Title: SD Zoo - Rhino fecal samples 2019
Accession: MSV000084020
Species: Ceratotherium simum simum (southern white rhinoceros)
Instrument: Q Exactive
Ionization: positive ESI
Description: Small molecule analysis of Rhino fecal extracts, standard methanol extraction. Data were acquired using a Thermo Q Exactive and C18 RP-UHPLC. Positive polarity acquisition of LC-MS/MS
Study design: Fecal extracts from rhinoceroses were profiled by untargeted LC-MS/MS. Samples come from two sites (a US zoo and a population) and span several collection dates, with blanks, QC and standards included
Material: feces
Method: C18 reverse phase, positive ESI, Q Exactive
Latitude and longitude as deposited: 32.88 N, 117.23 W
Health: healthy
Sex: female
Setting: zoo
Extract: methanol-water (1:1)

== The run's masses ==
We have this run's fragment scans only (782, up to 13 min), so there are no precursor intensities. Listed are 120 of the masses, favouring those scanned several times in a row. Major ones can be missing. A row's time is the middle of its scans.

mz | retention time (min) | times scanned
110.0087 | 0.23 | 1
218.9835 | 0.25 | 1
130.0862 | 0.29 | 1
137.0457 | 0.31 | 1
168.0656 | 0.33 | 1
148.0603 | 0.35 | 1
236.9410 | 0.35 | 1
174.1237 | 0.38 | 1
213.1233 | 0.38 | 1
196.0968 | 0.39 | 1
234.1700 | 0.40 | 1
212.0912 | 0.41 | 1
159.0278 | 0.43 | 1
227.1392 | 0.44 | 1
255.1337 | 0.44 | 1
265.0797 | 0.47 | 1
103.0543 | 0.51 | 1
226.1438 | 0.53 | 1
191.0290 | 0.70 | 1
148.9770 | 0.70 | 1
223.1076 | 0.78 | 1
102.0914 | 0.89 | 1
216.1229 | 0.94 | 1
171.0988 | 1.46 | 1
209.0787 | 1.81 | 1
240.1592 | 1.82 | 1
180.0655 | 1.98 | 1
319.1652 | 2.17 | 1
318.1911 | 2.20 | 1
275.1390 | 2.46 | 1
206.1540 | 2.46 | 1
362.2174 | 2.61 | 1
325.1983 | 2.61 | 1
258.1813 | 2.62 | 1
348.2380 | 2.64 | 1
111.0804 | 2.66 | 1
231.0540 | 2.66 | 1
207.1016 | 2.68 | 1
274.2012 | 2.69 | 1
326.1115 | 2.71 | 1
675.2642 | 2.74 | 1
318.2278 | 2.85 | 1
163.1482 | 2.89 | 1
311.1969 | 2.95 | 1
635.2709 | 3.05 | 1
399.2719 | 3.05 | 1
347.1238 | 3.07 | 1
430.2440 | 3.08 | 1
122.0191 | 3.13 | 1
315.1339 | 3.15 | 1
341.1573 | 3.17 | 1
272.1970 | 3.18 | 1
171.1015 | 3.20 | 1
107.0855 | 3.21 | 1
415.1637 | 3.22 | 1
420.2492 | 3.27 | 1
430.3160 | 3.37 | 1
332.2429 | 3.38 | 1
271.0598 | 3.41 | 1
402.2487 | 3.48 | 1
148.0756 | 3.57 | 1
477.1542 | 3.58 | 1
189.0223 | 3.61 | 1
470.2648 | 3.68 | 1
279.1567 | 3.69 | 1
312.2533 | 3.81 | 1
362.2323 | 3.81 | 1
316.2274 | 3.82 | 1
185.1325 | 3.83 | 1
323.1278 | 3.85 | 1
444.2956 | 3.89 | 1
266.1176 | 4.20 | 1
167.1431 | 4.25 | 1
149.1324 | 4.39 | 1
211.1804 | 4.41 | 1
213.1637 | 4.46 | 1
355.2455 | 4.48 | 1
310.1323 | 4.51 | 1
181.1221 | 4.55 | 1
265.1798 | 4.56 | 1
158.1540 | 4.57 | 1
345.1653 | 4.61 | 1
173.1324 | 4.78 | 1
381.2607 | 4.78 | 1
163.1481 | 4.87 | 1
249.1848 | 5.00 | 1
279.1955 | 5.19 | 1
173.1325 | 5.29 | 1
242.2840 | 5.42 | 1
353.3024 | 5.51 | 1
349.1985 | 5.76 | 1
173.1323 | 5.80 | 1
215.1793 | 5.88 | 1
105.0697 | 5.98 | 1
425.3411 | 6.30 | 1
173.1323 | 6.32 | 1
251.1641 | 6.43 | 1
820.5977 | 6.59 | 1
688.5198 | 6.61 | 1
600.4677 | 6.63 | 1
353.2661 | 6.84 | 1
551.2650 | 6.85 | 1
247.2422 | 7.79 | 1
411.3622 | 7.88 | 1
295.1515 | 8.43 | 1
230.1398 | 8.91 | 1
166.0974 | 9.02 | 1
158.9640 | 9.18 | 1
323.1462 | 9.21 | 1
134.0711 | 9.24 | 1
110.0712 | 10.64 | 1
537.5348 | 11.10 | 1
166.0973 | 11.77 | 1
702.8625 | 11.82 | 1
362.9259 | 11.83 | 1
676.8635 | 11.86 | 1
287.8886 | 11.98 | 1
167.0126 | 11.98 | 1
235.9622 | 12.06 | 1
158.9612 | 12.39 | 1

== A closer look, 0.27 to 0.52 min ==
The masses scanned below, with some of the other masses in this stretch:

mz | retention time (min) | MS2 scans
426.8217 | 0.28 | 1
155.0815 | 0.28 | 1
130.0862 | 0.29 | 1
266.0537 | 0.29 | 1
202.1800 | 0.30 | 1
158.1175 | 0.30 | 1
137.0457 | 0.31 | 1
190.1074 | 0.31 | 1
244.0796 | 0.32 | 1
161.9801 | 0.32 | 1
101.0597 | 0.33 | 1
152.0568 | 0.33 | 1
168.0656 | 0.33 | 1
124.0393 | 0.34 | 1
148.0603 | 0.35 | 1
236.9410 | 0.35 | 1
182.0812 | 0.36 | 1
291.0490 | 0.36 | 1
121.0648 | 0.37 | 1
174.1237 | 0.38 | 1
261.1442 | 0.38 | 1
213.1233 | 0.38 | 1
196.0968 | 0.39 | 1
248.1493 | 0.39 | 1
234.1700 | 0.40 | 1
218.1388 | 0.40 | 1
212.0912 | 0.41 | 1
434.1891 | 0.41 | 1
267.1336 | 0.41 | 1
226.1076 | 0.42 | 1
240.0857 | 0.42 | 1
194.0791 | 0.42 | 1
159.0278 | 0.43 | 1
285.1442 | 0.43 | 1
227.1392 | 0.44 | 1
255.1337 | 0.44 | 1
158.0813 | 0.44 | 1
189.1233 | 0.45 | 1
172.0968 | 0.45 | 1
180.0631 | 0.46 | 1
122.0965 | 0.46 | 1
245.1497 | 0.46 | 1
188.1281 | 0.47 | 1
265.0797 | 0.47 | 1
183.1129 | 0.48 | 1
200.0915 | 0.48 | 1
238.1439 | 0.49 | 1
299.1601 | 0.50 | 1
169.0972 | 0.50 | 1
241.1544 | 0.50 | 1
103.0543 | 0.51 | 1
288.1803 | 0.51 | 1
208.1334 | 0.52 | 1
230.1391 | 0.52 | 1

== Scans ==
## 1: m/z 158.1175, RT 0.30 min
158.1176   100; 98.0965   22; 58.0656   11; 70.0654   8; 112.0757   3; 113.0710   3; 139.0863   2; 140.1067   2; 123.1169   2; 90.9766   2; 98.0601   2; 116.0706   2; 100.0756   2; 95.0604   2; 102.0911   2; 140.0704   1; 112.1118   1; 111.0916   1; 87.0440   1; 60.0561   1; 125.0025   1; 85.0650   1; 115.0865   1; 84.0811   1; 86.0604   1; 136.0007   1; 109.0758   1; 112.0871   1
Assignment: Likely formula C8H15NO2 ([M+H]+, ion C8H16NO2+).
Peaks:
- 58.0656 C3H8N+
- 70.0654 C4H8N+ loss of C4H8O2
- 84.0811 C5H10N+ loss of C3H6O2
- 85.0650 C5H9O+ loss of C3H7NO
- 86.0604 C4H8NO+ loss of C4H8O
- 87.0440 C4H7O2+ loss of C4H9N
- 98.0601 C5H8NO+ loss of C3H8O
- 98.0965 C6H12N+ loss of C2H4O2
- 100.0756 C5H10NO+ loss of C3H6O
- 102.0911 C5H12NO+ loss of C3H4O
- 112.0757 C6H10NO+ loss of C2H6O
- 112.1118 C7H14N+ loss of CH2O2
- 116.0706 C5H10NO2+ loss of C3H6
- 140.1067 C8H14NO+ loss of H2O
- 158.1176 C8H16NO2+ (precursor)

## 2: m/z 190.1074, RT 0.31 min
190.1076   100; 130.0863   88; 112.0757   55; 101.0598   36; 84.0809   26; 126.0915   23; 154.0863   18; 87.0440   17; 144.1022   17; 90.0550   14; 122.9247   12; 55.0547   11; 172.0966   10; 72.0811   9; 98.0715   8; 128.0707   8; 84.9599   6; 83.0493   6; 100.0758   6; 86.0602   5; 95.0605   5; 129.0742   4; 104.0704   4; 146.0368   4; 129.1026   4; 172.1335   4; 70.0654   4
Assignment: The ion is C8H16NO4+. Likely class: Carboxylic acids and derivatives.
Peaks:
- 55.0547 C4H7+
- 70.0654 C4H8N+
- 72.0811 C4H10N+
- 83.0493 C5H7O+
- 84.0809 C5H10N+
- 86.0602 C4H8NO+
- 87.0440 C4H7O2+
- 90.0550 C3H8NO2+
- 100.0758 C5H10NO+ loss of C3H6O3
- 101.0598 C5H9O2+ loss of C3H7NO2
- 104.0704 C4H10NO2+ loss of C4H6O2
- 112.0757 C6H10NO+ loss of C2H6O3
- 126.0915 C7H12NO+ loss of CH2O2 + H2O
- 128.0707 C6H10NO2+ loss of C2H6O2
- 130.0863 C6H12NO2+ loss of C2H4O2
- 144.1022 C7H14NO2+ loss of CH2O2
- 154.0863 C8H12NO2+ loss of 2 H2O
- 172.0966 C8H14NO3+ loss of H2O
- 190.1076 C8H16NO4+ (precursor)

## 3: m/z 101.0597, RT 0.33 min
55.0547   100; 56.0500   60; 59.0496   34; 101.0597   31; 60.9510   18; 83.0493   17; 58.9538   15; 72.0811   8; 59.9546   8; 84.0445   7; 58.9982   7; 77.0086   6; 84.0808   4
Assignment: Likely formula C5H8O2 ([M+H]+, ion C5H9O2+).
Ranked candidates for C5H8O2 [M+H]+:
- 24% 5-valerolactone, O=C1CCCCO1
- 5% 4-pentenoic acid, C=CCCC(=O)O
- 5% Gamma-Valerolactone, CC1CCC(=O)O1
- 3% Glutaraldehyde, O=CCCCC=O
- 63% something else
Peaks:
- 55.0547 C4H7+ loss of CH2O2
- 59.0496 C3H7O+ loss of C2H2O
- 83.0493 C5H7O+ loss of H2O
- 101.0597 C5H9O2+ (precursor)

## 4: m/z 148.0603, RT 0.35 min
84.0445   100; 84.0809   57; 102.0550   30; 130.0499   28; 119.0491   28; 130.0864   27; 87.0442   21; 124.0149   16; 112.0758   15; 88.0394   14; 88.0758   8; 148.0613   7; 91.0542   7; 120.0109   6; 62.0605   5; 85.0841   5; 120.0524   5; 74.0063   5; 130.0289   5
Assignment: C5H9NO4, seen as [M+H]+; assigned to glutamic acid, NC(CCC(=O)O)C(=O)O. Likely class: Carboxylic acids and derivatives.
Ranked candidates for C5H9NO4 [M+H]+:
- 95% glutamic acid, NC(CCC(=O)O)C(=O)O
- 5% something else
Peaks:
- 62.0605 C2H8NO+ loss of C3H2O3
- 84.0445 C4H6NO+ loss of CH2O2 + H2O
- 87.0442 C4H7O2+ loss of CH3NO2
- 88.0394 C3H6NO2+ loss of C2H4O2
- 102.0550 C4H8NO2+ loss of CH2O2
- 130.0499 C5H8NO3+ loss of H2O
- 148.0613 C5H10NO4+ (precursor)

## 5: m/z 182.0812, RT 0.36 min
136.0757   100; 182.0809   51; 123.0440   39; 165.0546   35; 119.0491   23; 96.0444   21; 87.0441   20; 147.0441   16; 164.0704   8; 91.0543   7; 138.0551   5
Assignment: Formula C9H11NO3, ion [M+H]+. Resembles Tyrosine (C(N)(Cc1ccc(O)cc1)C(=O)O) but not peak for peak; possibly an isomer. Class: Organic acids and derivatives > Carboxylic acids and derivatives.
Peaks:
- 91.0543 C7H7+ loss of C2H5NO3
- 119.0491 C8H7O+ loss of CH5NO2
- 123.0440 C7H7O2+ loss of C2H5NO
- 136.0757 C8H10NO+ loss of CH2O2
- 147.0441 C9H7O2+ loss of H2O + NH3
- 165.0546 C9H9O3+ loss of NH3
- 182.0809 C9H12NO3+ (precursor)

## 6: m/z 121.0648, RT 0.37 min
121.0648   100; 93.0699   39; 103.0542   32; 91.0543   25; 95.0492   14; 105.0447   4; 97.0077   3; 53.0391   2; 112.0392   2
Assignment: The ion is C8H9O+.
Peaks:
- 53.0391 C4H5+ loss of C4H4O
- 91.0543 C7H7+ loss of CH2O
- 93.0699 C7H9+ loss of CO
- 95.0492 C6H7O+ loss of C2H2
- 103.0542 C8H7+ loss of H2O
- 121.0648 C8H9O+ (precursor)

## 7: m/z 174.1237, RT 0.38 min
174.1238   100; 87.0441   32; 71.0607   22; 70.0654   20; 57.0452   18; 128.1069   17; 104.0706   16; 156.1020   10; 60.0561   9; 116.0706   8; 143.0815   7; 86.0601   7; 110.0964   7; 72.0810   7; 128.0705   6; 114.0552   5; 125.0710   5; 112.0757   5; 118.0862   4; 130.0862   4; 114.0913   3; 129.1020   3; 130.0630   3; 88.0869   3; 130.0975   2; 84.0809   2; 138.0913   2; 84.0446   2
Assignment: Likely formula C7H15N3O2 ([M+H]+, ion C7H16N3O2+). Likely class: Carboxylic acids and derivatives.
Ranked candidates for C7H15N3O2 [M+H]+:
- 21% CN=C(NC)NCCCC(=O)O (in silico)
- 79% something else
Peaks:
- 57.0452 C2H5N2+
- 70.0654 C4H8N+
- 71.0607 C3H7N2+
- 72.0810 C4H10N+
- 84.0446 C4H6NO+ loss of C3H10N2O
- 84.0809 C5H10N+ loss of C2H6N2O2
- 86.0601 C4H8NO+ loss of C3H8N2O
- 87.0441 C4H7O2+ loss of C3H9N3
- 88.0869 C3H10N3+ loss of C4H6O2
- 104.0706 C4H10NO2+ loss of C3H6N2
- 112.0757 C6H10NO+ loss of CH6N2O
- 114.0552 C5H8NO2+ loss of C2H8N2
- 114.0913 C6H12NO+ loss of CH4N2O
- 116.0706 C5H10NO2+ loss of C2H6N2
- 118.0862 C5H12NO2+ loss of C2H4N2
- 125.0710 C6H9N2O+
- 128.0705 C6H10NO2+ loss of CH6N2
- 129.1020 C6H13N2O+ loss of CH3NO
- 130.0862 C6H12NO2+ loss of CH4N2
- 130.0975 C5H12N3O+ loss of C2H4O
- 143.0815 C6H11N2O2+ loss of CH5N
- 174.1238 C7H16N3O2+ (precursor)

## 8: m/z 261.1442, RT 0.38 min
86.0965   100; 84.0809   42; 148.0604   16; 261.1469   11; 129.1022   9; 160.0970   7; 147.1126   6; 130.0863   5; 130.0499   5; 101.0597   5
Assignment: Likely formula C11H20N2O5 ([M+H]+, ion C11H21N2O5+). Likely class: Carboxylic acids and derivatives.
Ranked candidates for C11H20N2O5 [M+H]+:
- 11% Leu-Glu, CC(C)CC(N)C(=O)NC(CCC(=O)O)C(=O)O
- 5% Isoleucylglutamate, CCC(C)C(N)C(=O)NC(CCC(=O)O)C(=O)O
- 84% something else
Peaks:
- 84.0809 C5H10N+
- 86.0965 C5H12N+
- 101.0597 C5H9O2+
- 129.1022 C6H13N2O+
- 130.0499 C5H8NO3+
- 130.0863 C6H12NO2+
- 147.1126 C6H15N2O2+
- 148.0604 C5H10NO4+
- 160.0970 C7H14NO3+
- 261.1469 C11H21N2O5+ (precursor)

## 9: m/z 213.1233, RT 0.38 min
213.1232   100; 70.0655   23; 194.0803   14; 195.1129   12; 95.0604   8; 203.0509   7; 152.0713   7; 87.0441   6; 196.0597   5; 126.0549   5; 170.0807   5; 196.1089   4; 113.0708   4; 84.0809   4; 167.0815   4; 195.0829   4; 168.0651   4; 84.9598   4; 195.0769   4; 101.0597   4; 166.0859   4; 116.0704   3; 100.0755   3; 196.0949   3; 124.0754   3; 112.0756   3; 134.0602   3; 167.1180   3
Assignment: [M+H]+ of C10H16N2O3; a weak lead is Pro-Pro, O=C(O)C1CCCN1C(=O)C1CCCN1 or something close to it. This scan alone may not settle the call.
Peaks:
- 70.0655 C4H8N+
- 84.0809 C5H10N+
- 87.0441 C4H7O2+
- 95.0604 C5H7N2+
- 100.0755 C5H10NO+
- 101.0597 C5H9O2+
- 112.0756 C6H10NO+
- 113.0708 C5H9N2O+
- 116.0704 C5H10NO2+ loss of C5H7NO
- 124.0754 C7H10NO+ loss of C3H7NO2
- 126.0549 C6H8NO2+ loss of C4H9NO
- 134.0602 C8H8NO+
- 152.0713 C8H10NO2+ loss of C2H7NO
- 166.0859 C9H12NO2+ loss of CH5NO
- 167.0815 C8H11N2O2+ loss of C2H6O
- 167.1180 C9H15N2O+ loss of CH2O2
- 168.0651 C8H10NO3+ loss of C2H7N
- 170.0807 C8H12NO3+ loss of C2H5N
- 195.1129 C10H15N2O2+ loss of H2O
- 213.1232 C10H17N2O3+ (precursor)

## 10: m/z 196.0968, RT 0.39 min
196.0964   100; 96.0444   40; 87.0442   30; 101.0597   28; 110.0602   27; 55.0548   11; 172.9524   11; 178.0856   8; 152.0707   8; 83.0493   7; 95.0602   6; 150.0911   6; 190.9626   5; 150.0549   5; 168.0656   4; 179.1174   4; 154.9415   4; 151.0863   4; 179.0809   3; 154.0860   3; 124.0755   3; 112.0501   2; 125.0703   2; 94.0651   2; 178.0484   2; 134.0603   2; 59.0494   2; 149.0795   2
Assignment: Elutes with scan 9, and the two masses fit one molecule, C10H16N2O3, as [M+H]+ there and [M+H-NH3]+ here. So this ion is probably C10H14NO3+.
Peaks:
- 55.0548 C4H7+
- 59.0494 C3H7O+
- 83.0493 C5H7O+
- 87.0442 C4H7O2+
- 94.0651 C6H8N+
- 96.0444 C5H6NO+
- 101.0597 C5H9O2+ loss of C5H5NO
- 110.0602 C6H8NO+ loss of C4H6O2
- 124.0755 C7H10NO+ loss of C3H4O2
- 134.0603 C8H8NO+ loss of C2H6O2
- 150.0549 C8H8NO2+ loss of C2H6O
- 150.0911 C9H12NO+ loss of CH2O2
- 152.0707 C8H10NO2+ loss of C2H4O
- 154.0860 C8H12NO2+ loss of C2H2O
- 168.0656 C8H10NO3+ loss of C2H4
- 178.0856 C10H12NO2+ loss of H2O
- 196.0964 C10H14NO3+ (precursor)

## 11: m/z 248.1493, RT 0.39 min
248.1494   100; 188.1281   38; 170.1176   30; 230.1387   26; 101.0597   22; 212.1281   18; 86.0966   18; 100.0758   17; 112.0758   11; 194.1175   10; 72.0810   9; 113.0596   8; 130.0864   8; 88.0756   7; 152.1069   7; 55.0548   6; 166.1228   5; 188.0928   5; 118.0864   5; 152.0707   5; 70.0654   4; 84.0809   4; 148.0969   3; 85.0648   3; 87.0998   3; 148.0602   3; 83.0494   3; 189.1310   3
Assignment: Likely formula C11H21NO5 ([M+H]+, ion C11H22NO5+).
Peaks:
- 55.0548 C4H7+
- 70.0654 C4H8N+
- 72.0810 C4H10N+
- 83.0494 C5H7O+
- 84.0809 C5H10N+
- 85.0648 C5H9O+
- 86.0966 C5H12N+
- 88.0756 C4H10NO+
- 100.0758 C5H10NO+
- 101.0597 C5H9O2+
- 112.0758 C6H10NO+
- 113.0596 C6H9O2+
- 118.0864 C5H12NO2+
- 130.0864 C6H12NO2+
- 148.0602 C5H10NO4+
- 148.0969 C6H14NO3+
- 152.0707 C8H10NO2+
- 152.1069 C9H14NO+
- 166.1228 C10H16NO+
- 170.1176 C9H16NO2+ loss of C2H6O3
- 188.1281 C9H18NO3+ loss of C2H4O2
- 194.1175 C11H16NO2+ loss of 3 H2O
- 212.1281 C11H18NO3+ loss of 2 H2O
- 230.1387 C11H20NO4+ loss of H2O
- 248.1494 C11H22NO5+ (precursor)

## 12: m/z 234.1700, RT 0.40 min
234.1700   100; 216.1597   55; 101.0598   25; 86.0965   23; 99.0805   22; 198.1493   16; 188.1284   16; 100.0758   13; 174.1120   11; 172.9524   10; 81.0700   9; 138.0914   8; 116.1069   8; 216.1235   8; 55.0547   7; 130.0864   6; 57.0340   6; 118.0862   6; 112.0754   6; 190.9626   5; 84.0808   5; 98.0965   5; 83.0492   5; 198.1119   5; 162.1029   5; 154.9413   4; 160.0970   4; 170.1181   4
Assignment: Likely formula C11H23NO4 ([M+H]+, ion C11H24NO4+).
Peaks:
- 55.0547 C4H7+
- 57.0340 C3H5O+
- 81.0700 C6H9+
- 83.0492 C5H7O+
- 84.0808 C5H10N+
- 86.0965 C5H12N+
- 98.0965 C6H12N+
- 99.0805 C6H11O+
- 100.0758 C5H10NO+
- 101.0598 C5H9O2+
- 112.0754 C6H10NO+
- 116.1069 C6H14NO+
- 118.0862 C5H12NO2+
- 130.0864 C6H12NO2+
- 138.0914 C8H12NO+
- 160.0970 C7H14NO3+ loss of C4H10O
- 170.1181 C9H16NO2+
- 174.1120 C8H16NO3+ loss of C3H8O
- 188.1284 C9H18NO3+ loss of C2H6O
- 198.1493 C11H20NO2+ loss of 2 H2O
- 216.1597 C11H22NO3+ loss of H2O
- 234.1700 C11H24NO4+ (precursor)

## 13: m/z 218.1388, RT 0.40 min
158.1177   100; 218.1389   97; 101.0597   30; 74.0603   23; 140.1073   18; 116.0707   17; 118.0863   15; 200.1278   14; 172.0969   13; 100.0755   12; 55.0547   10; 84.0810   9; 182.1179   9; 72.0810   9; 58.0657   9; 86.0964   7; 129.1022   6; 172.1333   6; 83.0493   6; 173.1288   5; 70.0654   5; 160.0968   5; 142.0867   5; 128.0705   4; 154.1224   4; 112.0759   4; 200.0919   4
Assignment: Appears at about the same time as scan 3, and the two masses fit one molecule, C5H8O2, as [M+H]+ there and [2M+NH4]+ here. That would make the ion C10H20NO4+.
Peaks:
- 55.0547 C4H7+
- 58.0657 C3H8N+
- 70.0654 C4H8N+
- 72.0810 C4H10N+
- 74.0603 C3H8NO+
- 83.0493 C5H7O+
- 84.0810 C5H10N+
- 86.0964 C5H12N+
- 100.0755 C5H10NO+
- 101.0597 C5H9O2+
- 112.0759 C6H10NO+
- 116.0707 C5H10NO2+
- 118.0863 C5H12NO2+
- 128.0705 C6H10NO2+ loss of C4H10O2
- 140.1073 C8H14NO+ loss of C2H6O3
- 142.0867 C7H12NO2+ loss of C3H8O2
- 154.1224 C9H16NO+ loss of CH2O2 + H2O
- 158.1177 C8H16NO2+ loss of C2H4O2
- 160.0968 C7H14NO3+ loss of C3H6O
- 172.0969 C8H14NO3+ loss of C2H6O
- 172.1333 C9H18NO2+ loss of CH2O2
- 182.1179 C10H16NO2+ loss of 2 H2O
- 200.1278 C10H18NO3+ loss of H2O
- 218.1389 C10H20NO4+ (precursor)

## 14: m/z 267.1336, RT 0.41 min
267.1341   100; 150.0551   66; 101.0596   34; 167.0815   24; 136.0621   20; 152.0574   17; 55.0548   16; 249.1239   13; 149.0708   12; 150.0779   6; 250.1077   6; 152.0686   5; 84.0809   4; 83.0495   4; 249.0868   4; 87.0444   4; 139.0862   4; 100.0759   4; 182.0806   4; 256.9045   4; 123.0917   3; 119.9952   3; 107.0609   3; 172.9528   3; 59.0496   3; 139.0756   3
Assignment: The ion is C13H19N2O4+. This ion alone may not settle the call.
Peaks:
- 55.0548 C4H7+
- 59.0496 C3H7O+
- 83.0495 C5H7O+
- 84.0809 C5H10N+
- 87.0444 C4H7O2+
- 100.0759 C5H10NO+
- 101.0596 C5H9O2+
- 107.0609 C6H7N2+
- 123.0917 C7H11N2+
- 139.0756 C8H11O2+
- 139.0862 C7H11N2O+
- 149.0708 C8H9N2O+
- 150.0551 C8H8NO2+
- 167.0815 C8H11N2O2+
- 182.0806 C9H12NO3+ loss of C4H7NO
- 249.1239 C13H17N2O3+ loss of H2O
- 250.1077 C13H16NO4+ loss of NH3
- 267.1341 C13H19N2O4+ (precursor)

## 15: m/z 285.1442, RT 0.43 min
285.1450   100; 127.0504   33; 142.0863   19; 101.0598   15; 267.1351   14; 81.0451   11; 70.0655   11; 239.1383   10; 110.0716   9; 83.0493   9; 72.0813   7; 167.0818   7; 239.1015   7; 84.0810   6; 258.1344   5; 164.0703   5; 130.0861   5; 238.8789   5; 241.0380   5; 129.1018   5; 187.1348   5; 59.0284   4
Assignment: Tentative composition C13H21N2O5+.
Peaks:
- 70.0655 C4H8N+
- 72.0813 C4H10N+
- 81.0451 C4H5N2+
- 83.0493 C5H7O+
- 84.0810 C5H10N+
- 101.0598 C5H9O2+
- 127.0504 C5H7N2O2+
- 129.1018 C6H13N2O+
- 130.0861 C6H12NO2+
- 142.0863 C7H12NO2+
- 164.0703 C9H10NO2+
- 167.0818 C8H11N2O2+
- 239.1383 C12H19N2O3+ loss of CH2O2
- 258.1344 C12H20NO5+ loss of HCN
- 285.1450 C13H21N2O5+ (precursor)

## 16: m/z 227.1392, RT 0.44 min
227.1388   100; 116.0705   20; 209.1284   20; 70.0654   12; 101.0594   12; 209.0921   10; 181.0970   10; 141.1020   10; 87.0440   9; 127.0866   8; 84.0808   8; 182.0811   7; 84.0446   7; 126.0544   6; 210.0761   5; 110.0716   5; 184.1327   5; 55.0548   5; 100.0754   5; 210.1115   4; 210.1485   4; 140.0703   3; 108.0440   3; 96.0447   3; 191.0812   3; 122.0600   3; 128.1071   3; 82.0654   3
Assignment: Likely formula C11H18N2O3 ([M+H]+, ion C11H19N2O3+).
Peaks:
- 55.0548 C4H7+
- 70.0654 C4H8N+
- 82.0654 C5H8N+
- 84.0446 C4H6NO+
- 84.0808 C5H10N+
- 87.0440 C4H7O2+
- 96.0447 C5H6NO+
- 100.0754 C5H10NO+
- 101.0594 C5H9O2+
- 108.0440 C6H6NO+
- 116.0705 C5H10NO2+
- 122.0600 C7H8NO+
- 126.0544 C6H8NO2+
- 127.0866 C6H11N2O+
- 128.1071 C7H14NO+ loss of C4H5NO2
- 140.0703 C7H10NO2+ loss of C4H9NO
- 141.1020 C7H13N2O+ loss of C4H6O2
- 181.0970 C9H13N2O2+ loss of C2H6O
- 182.0811 C9H12NO3+ loss of C2H7N
- 184.1327 C10H18NO2+ loss of HNCO
- 209.1284 C11H17N2O2+ loss of H2O
- 227.1388 C11H19N2O3+ (precursor)

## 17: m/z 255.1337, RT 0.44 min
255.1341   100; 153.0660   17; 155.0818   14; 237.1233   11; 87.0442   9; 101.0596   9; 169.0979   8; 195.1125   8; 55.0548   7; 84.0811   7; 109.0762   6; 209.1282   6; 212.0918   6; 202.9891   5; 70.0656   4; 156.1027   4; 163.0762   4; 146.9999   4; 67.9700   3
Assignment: The ion is C12H19N2O4+.
Peaks:
- 55.0548 C4H7+
- 70.0656 C4H8N+
- 84.0811 C5H10N+
- 87.0442 C4H7O2+
- 101.0596 C5H9O2+
- 109.0762 C6H9N2+
- 153.0660 C7H9N2O2+
- 155.0818 C7H11N2O2+
- 156.1027 C8H14NO2+ loss of C4H5NO2
- 163.0762 C10H11O2+ loss of C2H8N2O2
- 169.0979 C8H13N2O2+ loss of C4H6O2
- 195.1125 C10H15N2O2+ loss of C2H4O2
- 209.1282 C11H17N2O2+ loss of CH2O2
- 212.0918 C10H14NO4+ loss of C2H5N
- 237.1233 C12H17N2O3+ loss of H2O
- 255.1341 C12H19N2O4+ (precursor)

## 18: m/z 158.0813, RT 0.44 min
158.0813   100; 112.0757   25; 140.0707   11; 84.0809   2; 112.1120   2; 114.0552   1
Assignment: Likely formula C7H11NO3 ([M+H]+, ion C7H12NO3+).
Ranked candidates for C7H11NO3 [M+H]+:
- 17% N-acetylproline, CC(=O)N1CCCC1C(=O)O
- 7% 1-(2-oxoethyl)pyrrolidine-2-carboxylic acid, O=CCN1CCCC1C(=O)O
- 76% something else
Peaks:
- 84.0809 C5H10N+ loss of C2H2O3
- 112.0757 C6H10NO+ loss of CH2O2
- 114.0552 C5H8NO2+ loss of C2H4O
- 140.0707 C7H10NO2+ loss of H2O
- 158.0813 C7H12NO3+ (precursor)

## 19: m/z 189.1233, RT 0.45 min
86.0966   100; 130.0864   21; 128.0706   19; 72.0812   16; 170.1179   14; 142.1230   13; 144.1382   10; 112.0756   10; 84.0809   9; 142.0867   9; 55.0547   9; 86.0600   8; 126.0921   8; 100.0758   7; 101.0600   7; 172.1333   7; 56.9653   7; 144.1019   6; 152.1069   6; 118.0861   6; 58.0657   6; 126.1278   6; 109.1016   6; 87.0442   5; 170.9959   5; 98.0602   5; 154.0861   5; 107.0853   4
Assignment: The ion is C8H17N2O3+.
Peaks:
- 55.0547 C4H7+
- 58.0657 C3H8N+
- 72.0812 C4H10N+
- 84.0809 C5H10N+
- 86.0600 C4H8NO+
- 86.0966 C5H12N+
- 87.0442 C4H7O2+
- 98.0602 C5H8NO+ loss of C3H9NO2
- 100.0758 C5H10NO+ loss of C3H7NO2
- 101.0600 C5H9O2+ loss of C3H8N2O
- 112.0756 C6H10NO+ loss of C2H7NO2
- 118.0861 C5H12NO2+ loss of C3H5NO
- 126.0921 C7H12NO+ loss of CH5NO2
- 128.0706 C6H10NO2+ loss of C2H7NO
- 130.0864 C6H12NO2+ loss of C2H5NO
- 142.0867 C7H12NO2+ loss of CH5NO
- 144.1019 C7H14NO2+ loss of CH3NO
- 154.0861 C8H12NO2+ loss of H2O + NH3

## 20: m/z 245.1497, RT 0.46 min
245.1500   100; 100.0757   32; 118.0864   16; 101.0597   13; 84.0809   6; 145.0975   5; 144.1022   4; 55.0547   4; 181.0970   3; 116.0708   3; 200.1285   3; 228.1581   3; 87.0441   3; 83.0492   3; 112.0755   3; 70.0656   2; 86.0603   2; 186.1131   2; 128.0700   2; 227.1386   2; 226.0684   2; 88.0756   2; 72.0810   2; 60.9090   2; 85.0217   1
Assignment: The ion is C11H21N2O4+.
Peaks:
- 55.0547 C4H7+
- 70.0656 C4H8N+
- 72.0810 C4H10N+
- 83.0492 C5H7O+
- 84.0809 C5H10N+
- 86.0603 C4H8NO+
- 87.0441 C4H7O2+
- 88.0756 C4H10NO+
- 100.0757 C5H10NO+
- 101.0597 C5H9O2+
- 112.0755 C6H10NO+
- 116.0708 C5H10NO2+
- 118.0864 C5H12NO2+
- 128.0700 C6H10NO2+
- 144.1022 C7H14NO2+
- 145.0975 C6H13N2O2+
- 181.0970 C9H13N2O2+
- 186.1131 C9H16NO3+ loss of C2H5NO
- 200.1285 C10H18NO3+ loss of CH3NO
- 227.1386 C11H19N2O3+ loss of H2O
- 245.1500 C11H21N2O4+ (precursor)

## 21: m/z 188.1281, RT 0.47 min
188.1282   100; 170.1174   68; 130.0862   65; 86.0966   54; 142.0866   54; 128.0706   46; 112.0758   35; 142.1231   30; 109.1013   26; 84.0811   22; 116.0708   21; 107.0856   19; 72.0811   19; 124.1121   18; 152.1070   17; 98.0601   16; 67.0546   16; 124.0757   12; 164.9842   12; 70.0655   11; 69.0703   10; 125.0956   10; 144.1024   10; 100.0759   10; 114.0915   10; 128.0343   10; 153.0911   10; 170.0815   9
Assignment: The ion is C9H18NO3+.
Peaks:
- 67.0546 C5H7+
- 69.0703 C5H9+
- 70.0655 C4H8N+
- 72.0811 C4H10N+
- 84.0811 C5H10N+
- 86.0966 C5H12N+
- 98.0601 C5H8NO+ loss of C4H10O2
- 100.0759 C5H10NO+ loss of C4H8O2
- 107.0856 C8H11+
- 109.1013 C8H13+ loss of CH5NO3
- 112.0758 C6H10NO+ loss of C3H8O2
- 114.0915 C6H12NO+ loss of C3H6O2
- 116.0708 C5H10NO2+ loss of C4H8O
- 124.0757 C7H10NO+
- 124.1121 C8H14N+ loss of CH2O2 + H2O
- 125.0956 C8H13O+ loss of CH5NO2
- 128.0706 C6H10NO2+ loss of C3H8O
- 130.0862 C6H12NO2+ loss of C3H6O
- 142.0866 C7H12NO2+ loss of C2H6O
- 142.1231 C8H16NO+ loss of CH2O2
- 144.1024 C7H14NO2+ loss of C2H4O
- 152.1070 C9H14NO+ loss of 2 H2O
- 153.0911 C9H13O2+ loss of H2O + NH3
- 170.1174 C9H16NO2+ loss of H2O
- 188.1282 C9H18NO3+ (precursor)

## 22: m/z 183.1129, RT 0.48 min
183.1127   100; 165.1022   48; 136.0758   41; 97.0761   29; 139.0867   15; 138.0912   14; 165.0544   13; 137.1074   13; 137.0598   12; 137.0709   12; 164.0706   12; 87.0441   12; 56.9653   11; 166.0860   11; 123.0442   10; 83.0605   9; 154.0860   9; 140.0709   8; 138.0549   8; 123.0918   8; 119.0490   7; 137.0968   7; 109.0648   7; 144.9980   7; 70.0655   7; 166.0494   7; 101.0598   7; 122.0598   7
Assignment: Likely formula C9H14N2O2 ([M+H]+, ion C9H15N2O2+).
Peaks:
- 70.0655 C4H8N+
- 83.0605 C4H7N2+
- 87.0441 C4H7O2+ loss of C5H8N2
- 97.0761 C5H9N2+ loss of C4H6O2
- 101.0598 C5H9O2+ loss of C4H6N2
- 109.0648 C7H9O+ loss of C2H6N2O
- 119.0490 C8H7O+
- 122.0598 C7H8NO+ loss of C2H7NO
- 123.0442 C7H7O2+ loss of C2H8N2
- 123.0918 C7H11N2+ loss of C2H4O2
- 136.0758 C8H10NO+ loss of CH5NO
- 137.0598 C8H9O2+ loss of CH6N2
- 137.0709 C7H9N2O+ loss of C2H6O
- 137.1074 C8H13N2+ loss of CH2O2
- 138.0549 C7H8NO2+ loss of C2H7N
- 138.0912 C8H12NO+ loss of CH3NO
- 139.0867 C7H11N2O+ loss of C2H4O
- 140.0709 C7H10NO2+ loss of C2H5N
- 154.0860 C8H12NO2+ loss of CH3N
- 165.1022 C9H13N2O+ loss of H2O
- 166.0860 C9H12NO2+ loss of NH3
- 183.1127 C9H15N2O2+ (precursor)

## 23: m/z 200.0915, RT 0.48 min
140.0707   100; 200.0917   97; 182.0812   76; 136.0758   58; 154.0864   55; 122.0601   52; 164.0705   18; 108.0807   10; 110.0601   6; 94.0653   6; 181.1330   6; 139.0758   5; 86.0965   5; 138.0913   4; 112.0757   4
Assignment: The ion is C9H14NO4+.
Peaks:
- 86.0965 C5H12N+
- 94.0653 C6H8N+
- 108.0807 C7H10N+ loss of C2H4O4
- 110.0601 C6H8NO+ loss of C3H6O3
- 112.0757 C6H10NO+ loss of C3H4O3
- 122.0601 C7H8NO+ loss of C2H6O3
- 136.0758 C8H10NO+ loss of CH2O2 + H2O
- 138.0913 C8H12NO+ loss of CH2O3
- 139.0758 C8H11O2+ loss of CH3NO2
- 140.0707 C7H10NO2+ loss of C2H4O2
- 154.0864 C8H12NO2+ loss of CH2O2
- 164.0705 C9H10NO2+ loss of 2 H2O
- 182.0812 C9H12NO3+ loss of H2O
- 200.0917 C9H14NO4+ (precursor)

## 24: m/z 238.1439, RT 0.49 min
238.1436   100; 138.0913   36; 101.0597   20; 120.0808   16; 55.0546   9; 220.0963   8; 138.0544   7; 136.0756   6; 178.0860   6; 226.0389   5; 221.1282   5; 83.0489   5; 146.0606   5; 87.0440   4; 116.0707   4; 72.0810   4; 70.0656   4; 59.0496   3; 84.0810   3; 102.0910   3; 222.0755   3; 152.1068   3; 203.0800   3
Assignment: The ion is C13H20NO3+.
Ranked candidates for C13H19NO3 [M+H]+:
- 7% 7-Angelylretronecine, CC=C(C)C(=O)OC1CCN2CC=C(CO)C12
- 4% CC=C(C)C(=O)OCC1=CCC2CCC(O)N12
- 89% something else
Peaks:
- 55.0546 C4H7+
- 59.0496 C3H7O+
- 70.0656 C4H8N+
- 72.0810 C4H10N+
- 83.0489 C5H7O+
- 84.0810 C5H10N+
- 87.0440 C4H7O2+
- 101.0597 C5H9O2+
- 102.0910 C5H12NO+
- 116.0707 C5H10NO2+
- 120.0808 C8H10N+
- 136.0756 C8H10NO+
- 138.0544 C7H8NO2+
- 138.0913 C8H12NO+
- 152.1068 C9H14NO+ loss of C4H6O2
- 178.0860 C10H12NO2+ loss of C3H8O
- 238.1436 C13H20NO3+ (precursor)

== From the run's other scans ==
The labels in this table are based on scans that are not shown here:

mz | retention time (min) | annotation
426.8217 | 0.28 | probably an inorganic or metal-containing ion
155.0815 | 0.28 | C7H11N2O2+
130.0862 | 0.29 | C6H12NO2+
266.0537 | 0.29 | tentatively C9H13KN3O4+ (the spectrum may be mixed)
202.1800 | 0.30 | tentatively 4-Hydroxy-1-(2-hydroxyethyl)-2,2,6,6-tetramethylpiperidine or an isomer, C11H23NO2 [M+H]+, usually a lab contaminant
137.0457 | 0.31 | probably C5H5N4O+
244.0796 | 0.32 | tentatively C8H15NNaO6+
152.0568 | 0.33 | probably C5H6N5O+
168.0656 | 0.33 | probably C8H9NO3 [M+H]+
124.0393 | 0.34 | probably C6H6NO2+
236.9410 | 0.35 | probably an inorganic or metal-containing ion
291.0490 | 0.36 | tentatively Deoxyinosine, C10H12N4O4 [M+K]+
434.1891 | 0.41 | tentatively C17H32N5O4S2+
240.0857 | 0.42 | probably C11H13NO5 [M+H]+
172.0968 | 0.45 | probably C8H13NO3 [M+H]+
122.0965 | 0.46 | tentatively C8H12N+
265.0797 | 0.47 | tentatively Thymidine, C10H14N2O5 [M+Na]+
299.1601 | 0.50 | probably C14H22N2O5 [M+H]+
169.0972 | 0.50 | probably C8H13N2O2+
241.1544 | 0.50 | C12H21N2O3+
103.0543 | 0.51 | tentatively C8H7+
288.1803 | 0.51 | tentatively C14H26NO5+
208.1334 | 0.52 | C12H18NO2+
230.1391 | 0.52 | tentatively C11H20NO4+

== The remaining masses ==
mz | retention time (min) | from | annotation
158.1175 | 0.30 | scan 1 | probably C8H15NO2 [M+H]+
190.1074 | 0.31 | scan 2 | C8H16NO4+
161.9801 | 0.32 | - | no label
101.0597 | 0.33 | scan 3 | probably C5H8O2 [M+H]+
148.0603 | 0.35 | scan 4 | glutamic acid, C5H9NO4 [M+H]+
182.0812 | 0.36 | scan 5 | tentatively Tyrosine or an isomer, C9H11NO3 [M+H]+
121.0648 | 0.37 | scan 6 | C8H9O+
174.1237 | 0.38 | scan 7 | probably C7H15N3O2 [M+H]+
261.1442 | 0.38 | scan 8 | probably C11H20N2O5 [M+H]+
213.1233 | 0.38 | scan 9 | tentatively Pro-Pro or an isomer, C10H16N2O3 [M+H]+
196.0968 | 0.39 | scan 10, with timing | probably [M+H-NH3]+ of the molecule that gives 213.1233 (tentatively Pro-Pro or an isomer)
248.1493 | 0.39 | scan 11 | probably C11H21NO5 [M+H]+
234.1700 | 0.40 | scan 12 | probably C11H23NO4 [M+H]+
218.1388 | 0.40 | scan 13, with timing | probably [2M+NH4]+ of the molecule that gives 101.0597 (C5H8O2)
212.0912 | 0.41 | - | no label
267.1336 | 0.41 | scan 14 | probably C13H19N2O4+
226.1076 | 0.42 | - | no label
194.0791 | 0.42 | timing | probably [M+Na]+ of the molecule that gives 172.0968 (C8H13NO3)
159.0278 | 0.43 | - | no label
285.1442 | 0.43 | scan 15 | tentatively C13H21N2O5+
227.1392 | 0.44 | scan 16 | probably C11H18N2O3 [M+H]+
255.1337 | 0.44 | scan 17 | C12H19N2O4+
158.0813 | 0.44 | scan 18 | probably C7H11NO3 [M+H]+
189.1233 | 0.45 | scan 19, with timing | probably [M+NH4]+ of the molecule that gives 172.0968 (C8H13NO3)
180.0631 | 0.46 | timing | probably [M+Na]+ of the molecule that gives 158.0813 (C7H11NO3)
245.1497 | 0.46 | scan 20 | C11H21N2O4+
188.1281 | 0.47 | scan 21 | C9H18NO3+
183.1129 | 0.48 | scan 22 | probably C9H14N2O2 [M+H]+
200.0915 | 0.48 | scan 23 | C9H14NO4+
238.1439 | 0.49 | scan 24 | C13H20NO3+

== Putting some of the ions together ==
- At 0.33 min, 2 masses probably come from one molecule, C5H8O2: 101.0597 [M+H]+ and 218.1388 [2M+NH4]+.
- At 0.38 min, 2 masses probably come from one molecule, tentatively Pro-Pro or an isomer (C10H16N2O3): 213.1233 [M+H]+ and 196.0968 [M+H-NH3]+.
- At 0.44 min, 2 masses probably come from one molecule, C7H11NO3: 158.0813 [M+H]+ and 180.0631 [M+Na]+.
- At 0.45 min, 3 masses probably come from one molecule, C8H13NO3: 172.0968 [M+H]+, 194.0791 [M+Na]+ and 189.1233 [M+NH4]+.